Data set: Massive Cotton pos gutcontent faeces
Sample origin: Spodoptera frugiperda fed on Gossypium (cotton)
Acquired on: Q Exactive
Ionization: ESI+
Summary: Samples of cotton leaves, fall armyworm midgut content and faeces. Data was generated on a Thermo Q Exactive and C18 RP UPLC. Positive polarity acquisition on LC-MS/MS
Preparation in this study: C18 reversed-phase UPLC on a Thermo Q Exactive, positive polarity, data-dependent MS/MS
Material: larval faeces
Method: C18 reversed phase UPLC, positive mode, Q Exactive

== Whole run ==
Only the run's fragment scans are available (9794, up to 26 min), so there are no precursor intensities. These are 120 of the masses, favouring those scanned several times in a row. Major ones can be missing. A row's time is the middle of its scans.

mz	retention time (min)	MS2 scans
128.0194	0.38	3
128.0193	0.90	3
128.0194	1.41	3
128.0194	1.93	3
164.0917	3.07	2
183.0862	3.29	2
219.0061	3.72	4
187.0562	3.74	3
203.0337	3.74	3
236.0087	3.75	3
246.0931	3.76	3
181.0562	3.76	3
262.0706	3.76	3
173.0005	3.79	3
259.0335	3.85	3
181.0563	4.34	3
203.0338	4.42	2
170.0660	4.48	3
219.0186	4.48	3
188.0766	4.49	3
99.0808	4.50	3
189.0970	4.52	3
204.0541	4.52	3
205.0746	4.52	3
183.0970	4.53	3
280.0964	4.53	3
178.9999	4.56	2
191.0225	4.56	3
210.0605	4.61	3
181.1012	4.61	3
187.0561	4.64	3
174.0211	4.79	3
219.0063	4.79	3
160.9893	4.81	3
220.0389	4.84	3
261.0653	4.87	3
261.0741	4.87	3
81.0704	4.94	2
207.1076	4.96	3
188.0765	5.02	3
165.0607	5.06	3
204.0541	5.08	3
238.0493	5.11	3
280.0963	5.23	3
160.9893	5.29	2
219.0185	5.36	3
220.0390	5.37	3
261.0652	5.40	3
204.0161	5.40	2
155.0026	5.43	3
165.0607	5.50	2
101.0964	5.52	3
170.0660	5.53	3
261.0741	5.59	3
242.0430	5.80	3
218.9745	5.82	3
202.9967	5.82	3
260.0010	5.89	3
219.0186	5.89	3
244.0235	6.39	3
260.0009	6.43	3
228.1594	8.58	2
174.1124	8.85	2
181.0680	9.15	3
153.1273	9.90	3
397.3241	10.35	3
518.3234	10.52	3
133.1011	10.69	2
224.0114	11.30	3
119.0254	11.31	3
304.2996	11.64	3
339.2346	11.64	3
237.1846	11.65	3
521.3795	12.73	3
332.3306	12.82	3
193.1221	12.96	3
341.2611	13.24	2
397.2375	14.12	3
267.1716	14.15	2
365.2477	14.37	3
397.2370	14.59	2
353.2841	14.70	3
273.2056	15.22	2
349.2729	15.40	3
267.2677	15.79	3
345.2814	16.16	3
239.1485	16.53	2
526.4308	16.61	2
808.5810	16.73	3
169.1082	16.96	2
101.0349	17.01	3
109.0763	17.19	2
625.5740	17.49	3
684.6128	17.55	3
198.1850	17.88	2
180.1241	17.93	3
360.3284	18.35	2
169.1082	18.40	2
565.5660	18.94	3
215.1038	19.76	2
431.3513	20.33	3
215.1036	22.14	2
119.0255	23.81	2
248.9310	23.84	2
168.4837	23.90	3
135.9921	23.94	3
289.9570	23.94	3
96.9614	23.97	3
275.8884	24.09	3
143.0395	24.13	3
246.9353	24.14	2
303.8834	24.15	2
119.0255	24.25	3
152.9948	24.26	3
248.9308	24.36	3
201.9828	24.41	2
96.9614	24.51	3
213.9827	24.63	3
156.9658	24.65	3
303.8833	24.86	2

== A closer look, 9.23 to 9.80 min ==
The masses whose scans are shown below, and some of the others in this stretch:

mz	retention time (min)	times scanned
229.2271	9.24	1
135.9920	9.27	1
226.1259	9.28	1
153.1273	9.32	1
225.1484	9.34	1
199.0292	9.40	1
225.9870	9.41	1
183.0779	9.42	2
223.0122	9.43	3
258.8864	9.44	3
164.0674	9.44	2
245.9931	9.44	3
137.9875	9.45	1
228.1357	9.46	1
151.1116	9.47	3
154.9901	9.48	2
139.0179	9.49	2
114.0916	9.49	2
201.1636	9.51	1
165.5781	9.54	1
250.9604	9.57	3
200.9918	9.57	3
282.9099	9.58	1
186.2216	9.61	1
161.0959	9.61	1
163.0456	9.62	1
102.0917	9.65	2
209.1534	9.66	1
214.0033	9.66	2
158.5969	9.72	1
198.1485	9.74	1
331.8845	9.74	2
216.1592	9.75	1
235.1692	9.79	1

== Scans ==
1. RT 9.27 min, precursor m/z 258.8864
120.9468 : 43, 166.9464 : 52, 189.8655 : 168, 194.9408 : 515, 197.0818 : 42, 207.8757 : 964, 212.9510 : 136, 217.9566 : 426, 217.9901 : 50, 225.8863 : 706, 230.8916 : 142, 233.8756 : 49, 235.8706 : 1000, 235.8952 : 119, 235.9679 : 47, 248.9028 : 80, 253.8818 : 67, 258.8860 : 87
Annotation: Reads as iron adduct ion (Fe2C4H5NO5+).

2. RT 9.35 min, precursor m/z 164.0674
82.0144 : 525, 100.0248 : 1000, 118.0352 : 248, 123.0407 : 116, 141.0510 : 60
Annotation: Reads as magnesium adduct ion (MgC6H10N3O+).

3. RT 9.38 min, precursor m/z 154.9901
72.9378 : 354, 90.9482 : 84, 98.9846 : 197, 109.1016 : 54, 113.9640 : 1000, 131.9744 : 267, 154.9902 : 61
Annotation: Reads as inorganic or metal-containing ion.

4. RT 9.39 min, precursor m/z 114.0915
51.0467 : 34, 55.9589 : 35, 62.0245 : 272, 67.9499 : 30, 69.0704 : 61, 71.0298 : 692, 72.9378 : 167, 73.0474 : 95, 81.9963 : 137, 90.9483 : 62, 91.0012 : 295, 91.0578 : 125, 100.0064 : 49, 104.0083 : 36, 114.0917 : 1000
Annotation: Tentative composition C6H12NO+. This spectrum alone may not be enough to confirm it. Much of the strong signal is not assigned to this ion.

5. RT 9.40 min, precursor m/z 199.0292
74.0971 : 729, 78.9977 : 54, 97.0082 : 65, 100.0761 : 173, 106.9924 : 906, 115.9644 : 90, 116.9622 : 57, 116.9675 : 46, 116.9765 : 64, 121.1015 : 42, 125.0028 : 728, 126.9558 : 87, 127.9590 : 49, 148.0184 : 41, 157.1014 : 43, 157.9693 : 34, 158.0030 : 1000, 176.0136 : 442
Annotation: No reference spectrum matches. No confident formula.

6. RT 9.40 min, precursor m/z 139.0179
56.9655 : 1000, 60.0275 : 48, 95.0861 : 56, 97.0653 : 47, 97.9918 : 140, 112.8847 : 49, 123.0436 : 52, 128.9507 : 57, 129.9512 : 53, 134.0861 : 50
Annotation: Reads as calcium adduct ion (CaC4H7N2O+).

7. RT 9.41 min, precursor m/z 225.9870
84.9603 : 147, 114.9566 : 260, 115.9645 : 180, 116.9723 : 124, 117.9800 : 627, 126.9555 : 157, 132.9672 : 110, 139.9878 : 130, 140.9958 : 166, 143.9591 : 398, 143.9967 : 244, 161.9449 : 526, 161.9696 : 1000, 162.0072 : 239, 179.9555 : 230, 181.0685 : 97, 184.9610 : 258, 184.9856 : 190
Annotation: Reads as inorganic or metal-containing ion.

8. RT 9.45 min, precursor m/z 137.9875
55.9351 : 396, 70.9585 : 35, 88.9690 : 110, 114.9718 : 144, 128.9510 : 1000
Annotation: Reads as inorganic or metal-containing ion.

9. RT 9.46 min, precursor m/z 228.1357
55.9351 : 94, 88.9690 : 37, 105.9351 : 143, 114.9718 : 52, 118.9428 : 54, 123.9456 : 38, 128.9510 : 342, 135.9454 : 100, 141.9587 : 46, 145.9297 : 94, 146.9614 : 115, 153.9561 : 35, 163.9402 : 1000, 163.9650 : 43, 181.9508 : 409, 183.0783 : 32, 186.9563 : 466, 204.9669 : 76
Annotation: Tentative composition C8H23NO4P+. This spectrum alone may not be enough to confirm it. Much of the strong signal is not assigned to this ion.

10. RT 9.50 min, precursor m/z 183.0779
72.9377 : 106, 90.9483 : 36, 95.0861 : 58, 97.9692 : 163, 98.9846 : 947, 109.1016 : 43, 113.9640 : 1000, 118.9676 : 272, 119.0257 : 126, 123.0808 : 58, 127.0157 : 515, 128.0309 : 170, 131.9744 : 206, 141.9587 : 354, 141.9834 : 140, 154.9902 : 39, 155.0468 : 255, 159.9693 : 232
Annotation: Tentative composition C6H16O4P+. A better scan would help confirm this. Much of the strong signal is not assigned to this ion.

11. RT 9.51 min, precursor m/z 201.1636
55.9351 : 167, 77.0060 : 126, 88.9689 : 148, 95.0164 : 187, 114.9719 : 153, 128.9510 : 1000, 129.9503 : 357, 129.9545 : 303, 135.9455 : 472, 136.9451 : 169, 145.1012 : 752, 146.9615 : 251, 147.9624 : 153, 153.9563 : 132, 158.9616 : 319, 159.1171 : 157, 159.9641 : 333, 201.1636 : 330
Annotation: Reads as inorganic or metal-containing ion.

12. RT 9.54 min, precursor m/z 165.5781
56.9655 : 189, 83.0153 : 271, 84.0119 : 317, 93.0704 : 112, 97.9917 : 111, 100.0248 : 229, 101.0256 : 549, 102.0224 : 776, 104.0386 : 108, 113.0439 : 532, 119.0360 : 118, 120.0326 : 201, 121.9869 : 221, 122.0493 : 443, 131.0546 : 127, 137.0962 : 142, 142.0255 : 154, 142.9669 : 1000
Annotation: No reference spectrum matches. No confident formula.

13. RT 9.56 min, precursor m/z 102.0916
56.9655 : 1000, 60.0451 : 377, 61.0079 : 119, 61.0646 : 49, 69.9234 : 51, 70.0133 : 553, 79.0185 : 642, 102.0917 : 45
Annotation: Tentative composition C5H12NO+. This ion alone may not settle the call. Much of the strong signal is not assigned to this ion.

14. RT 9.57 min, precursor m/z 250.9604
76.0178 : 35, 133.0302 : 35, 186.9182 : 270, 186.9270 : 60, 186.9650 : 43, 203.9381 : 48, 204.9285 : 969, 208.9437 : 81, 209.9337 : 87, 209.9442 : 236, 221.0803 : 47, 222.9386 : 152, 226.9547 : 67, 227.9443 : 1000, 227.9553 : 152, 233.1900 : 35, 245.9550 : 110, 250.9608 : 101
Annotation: Reads as inorganic or metal-containing ion.

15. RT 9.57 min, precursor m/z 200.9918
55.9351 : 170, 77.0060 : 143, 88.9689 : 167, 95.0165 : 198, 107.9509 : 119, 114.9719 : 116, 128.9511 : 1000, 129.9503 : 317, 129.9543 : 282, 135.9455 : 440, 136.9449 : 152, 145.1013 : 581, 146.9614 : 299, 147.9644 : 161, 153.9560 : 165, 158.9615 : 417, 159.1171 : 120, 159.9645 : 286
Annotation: Reads as inorganic or metal-containing ion.

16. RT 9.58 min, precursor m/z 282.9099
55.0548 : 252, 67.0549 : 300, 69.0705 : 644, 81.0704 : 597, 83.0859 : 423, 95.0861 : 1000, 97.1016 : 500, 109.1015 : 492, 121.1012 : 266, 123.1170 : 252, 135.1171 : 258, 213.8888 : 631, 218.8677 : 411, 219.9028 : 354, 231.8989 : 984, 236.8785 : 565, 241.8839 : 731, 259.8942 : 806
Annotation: Reads as inorganic or metal-containing ion.

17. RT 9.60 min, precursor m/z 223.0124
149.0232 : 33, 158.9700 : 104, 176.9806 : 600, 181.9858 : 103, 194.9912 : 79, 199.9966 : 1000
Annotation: Reads as metal adduct ion.

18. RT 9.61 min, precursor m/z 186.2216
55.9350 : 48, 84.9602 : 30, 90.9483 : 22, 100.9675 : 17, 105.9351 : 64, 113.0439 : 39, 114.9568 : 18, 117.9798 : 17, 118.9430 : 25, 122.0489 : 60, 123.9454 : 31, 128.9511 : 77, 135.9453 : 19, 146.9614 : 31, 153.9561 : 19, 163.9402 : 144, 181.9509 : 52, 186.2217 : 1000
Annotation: Tentative composition C12H28N+.

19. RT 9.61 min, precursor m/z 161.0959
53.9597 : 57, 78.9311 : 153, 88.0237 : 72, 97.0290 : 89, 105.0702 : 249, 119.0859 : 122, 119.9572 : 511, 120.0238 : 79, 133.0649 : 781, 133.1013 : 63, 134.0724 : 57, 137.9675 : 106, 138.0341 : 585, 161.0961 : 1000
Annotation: Tentative composition C11H13O+. This spectrum alone may not be enough to confirm it.

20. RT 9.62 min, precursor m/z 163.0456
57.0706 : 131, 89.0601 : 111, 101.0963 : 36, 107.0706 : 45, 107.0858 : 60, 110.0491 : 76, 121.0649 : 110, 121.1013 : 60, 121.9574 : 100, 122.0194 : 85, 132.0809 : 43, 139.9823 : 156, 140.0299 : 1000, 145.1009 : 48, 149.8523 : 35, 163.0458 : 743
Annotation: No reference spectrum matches. No confident formula.

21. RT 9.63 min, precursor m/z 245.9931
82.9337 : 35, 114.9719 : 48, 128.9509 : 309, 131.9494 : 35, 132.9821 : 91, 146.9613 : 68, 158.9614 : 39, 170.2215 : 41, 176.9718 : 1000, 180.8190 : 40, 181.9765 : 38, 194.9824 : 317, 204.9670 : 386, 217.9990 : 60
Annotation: Reads as inorganic or metal-containing ion.

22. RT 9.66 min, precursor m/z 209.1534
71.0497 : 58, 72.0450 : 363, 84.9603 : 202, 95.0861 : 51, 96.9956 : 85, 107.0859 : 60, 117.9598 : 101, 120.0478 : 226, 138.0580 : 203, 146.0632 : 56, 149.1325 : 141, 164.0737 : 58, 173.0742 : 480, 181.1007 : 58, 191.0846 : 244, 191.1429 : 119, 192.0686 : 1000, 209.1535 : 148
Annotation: Tentative composition C13H21O2+. This spectrum alone may not be enough to confirm it. Much of the strong signal is not assigned to this ion.

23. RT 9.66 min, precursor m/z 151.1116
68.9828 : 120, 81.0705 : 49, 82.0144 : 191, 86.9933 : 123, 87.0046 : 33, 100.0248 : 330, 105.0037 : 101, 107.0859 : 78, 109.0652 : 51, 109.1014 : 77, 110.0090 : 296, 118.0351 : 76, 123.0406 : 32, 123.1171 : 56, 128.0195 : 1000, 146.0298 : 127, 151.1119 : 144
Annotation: Ion C10H15O+, likely [M+H]+ of C10H14O; structure open. Much of the strong signal is not assigned to this ion.

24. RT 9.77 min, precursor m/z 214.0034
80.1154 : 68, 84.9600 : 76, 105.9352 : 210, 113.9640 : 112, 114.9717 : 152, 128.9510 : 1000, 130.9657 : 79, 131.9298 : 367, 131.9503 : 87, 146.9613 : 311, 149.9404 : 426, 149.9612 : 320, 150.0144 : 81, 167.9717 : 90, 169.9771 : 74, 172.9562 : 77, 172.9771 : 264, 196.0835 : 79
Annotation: Reads as inorganic or metal-containing ion.

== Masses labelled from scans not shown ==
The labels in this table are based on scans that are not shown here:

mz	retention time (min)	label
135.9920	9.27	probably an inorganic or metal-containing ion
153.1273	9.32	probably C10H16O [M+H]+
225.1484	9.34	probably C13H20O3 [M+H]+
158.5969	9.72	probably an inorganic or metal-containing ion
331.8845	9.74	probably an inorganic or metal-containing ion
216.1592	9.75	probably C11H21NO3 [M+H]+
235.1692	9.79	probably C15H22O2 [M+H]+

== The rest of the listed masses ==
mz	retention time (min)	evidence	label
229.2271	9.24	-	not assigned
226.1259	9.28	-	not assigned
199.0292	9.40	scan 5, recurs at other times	not assigned (perhaps background, or a peak's tail)
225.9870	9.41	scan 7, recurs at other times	probably an inorganic or metal-containing ion (perhaps background, or a peak's tail)
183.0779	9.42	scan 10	tentatively C6H16O4P+ (the spectrum may be mixed)
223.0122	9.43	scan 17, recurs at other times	probably a metal adduct ion (perhaps background, or a peak's tail)
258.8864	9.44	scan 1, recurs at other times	probably an iron adduct ion (perhaps background, or a peak's tail)
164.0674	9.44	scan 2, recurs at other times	probably a magnesium adduct ion (perhaps background, or a peak's tail)
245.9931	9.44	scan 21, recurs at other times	probably an inorganic or metal-containing ion (perhaps background, or a peak's tail)
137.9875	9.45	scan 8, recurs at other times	probably an inorganic or metal-containing ion (perhaps background, or a peak's tail)
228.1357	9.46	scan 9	tentatively C8H23NO4P+ (the spectrum may be mixed)
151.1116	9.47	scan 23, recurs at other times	probably C10H14O [M+H]+ (the spectrum may be mixed) (perhaps background, or a peak's tail)
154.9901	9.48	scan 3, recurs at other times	probably an inorganic or metal-containing ion (perhaps background, or a peak's tail)
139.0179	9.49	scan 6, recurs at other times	probably a calcium adduct ion (perhaps background, or a peak's tail)
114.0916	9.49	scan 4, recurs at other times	tentatively C6H12NO+ (the spectrum may be mixed) (perhaps background, or a peak's tail)
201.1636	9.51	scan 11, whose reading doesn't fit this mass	not assigned
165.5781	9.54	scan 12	not assigned
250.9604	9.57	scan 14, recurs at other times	probably an inorganic or metal-containing ion (perhaps background, or a peak's tail)
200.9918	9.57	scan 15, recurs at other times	probably an inorganic or metal-containing ion (perhaps background, or a peak's tail)
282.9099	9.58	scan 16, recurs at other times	probably an inorganic or metal-containing ion (perhaps background, or a peak's tail)
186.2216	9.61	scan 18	tentatively C12H28N+
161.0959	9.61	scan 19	tentatively C11H13O+
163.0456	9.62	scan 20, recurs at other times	not assigned (perhaps background, or a peak's tail)
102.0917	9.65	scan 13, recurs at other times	tentatively C5H12NO+ (the spectrum may be mixed) (perhaps background, or a peak's tail)
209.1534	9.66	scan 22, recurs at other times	tentatively C13H21O2+ (the spectrum may be mixed) (perhaps background, or a peak's tail)
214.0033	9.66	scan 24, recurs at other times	probably an inorganic or metal-containing ion (perhaps background, or a peak's tail)
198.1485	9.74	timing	probably [M+H-H2O]+ of the molecule that gives 216.1592 (C11H21NO3)

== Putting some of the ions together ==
- At 9.75 min, 2 masses probably come from one molecule, C11H21NO3: 216.1592 [M+H]+ and 198.1485 [M+H-H2O]+.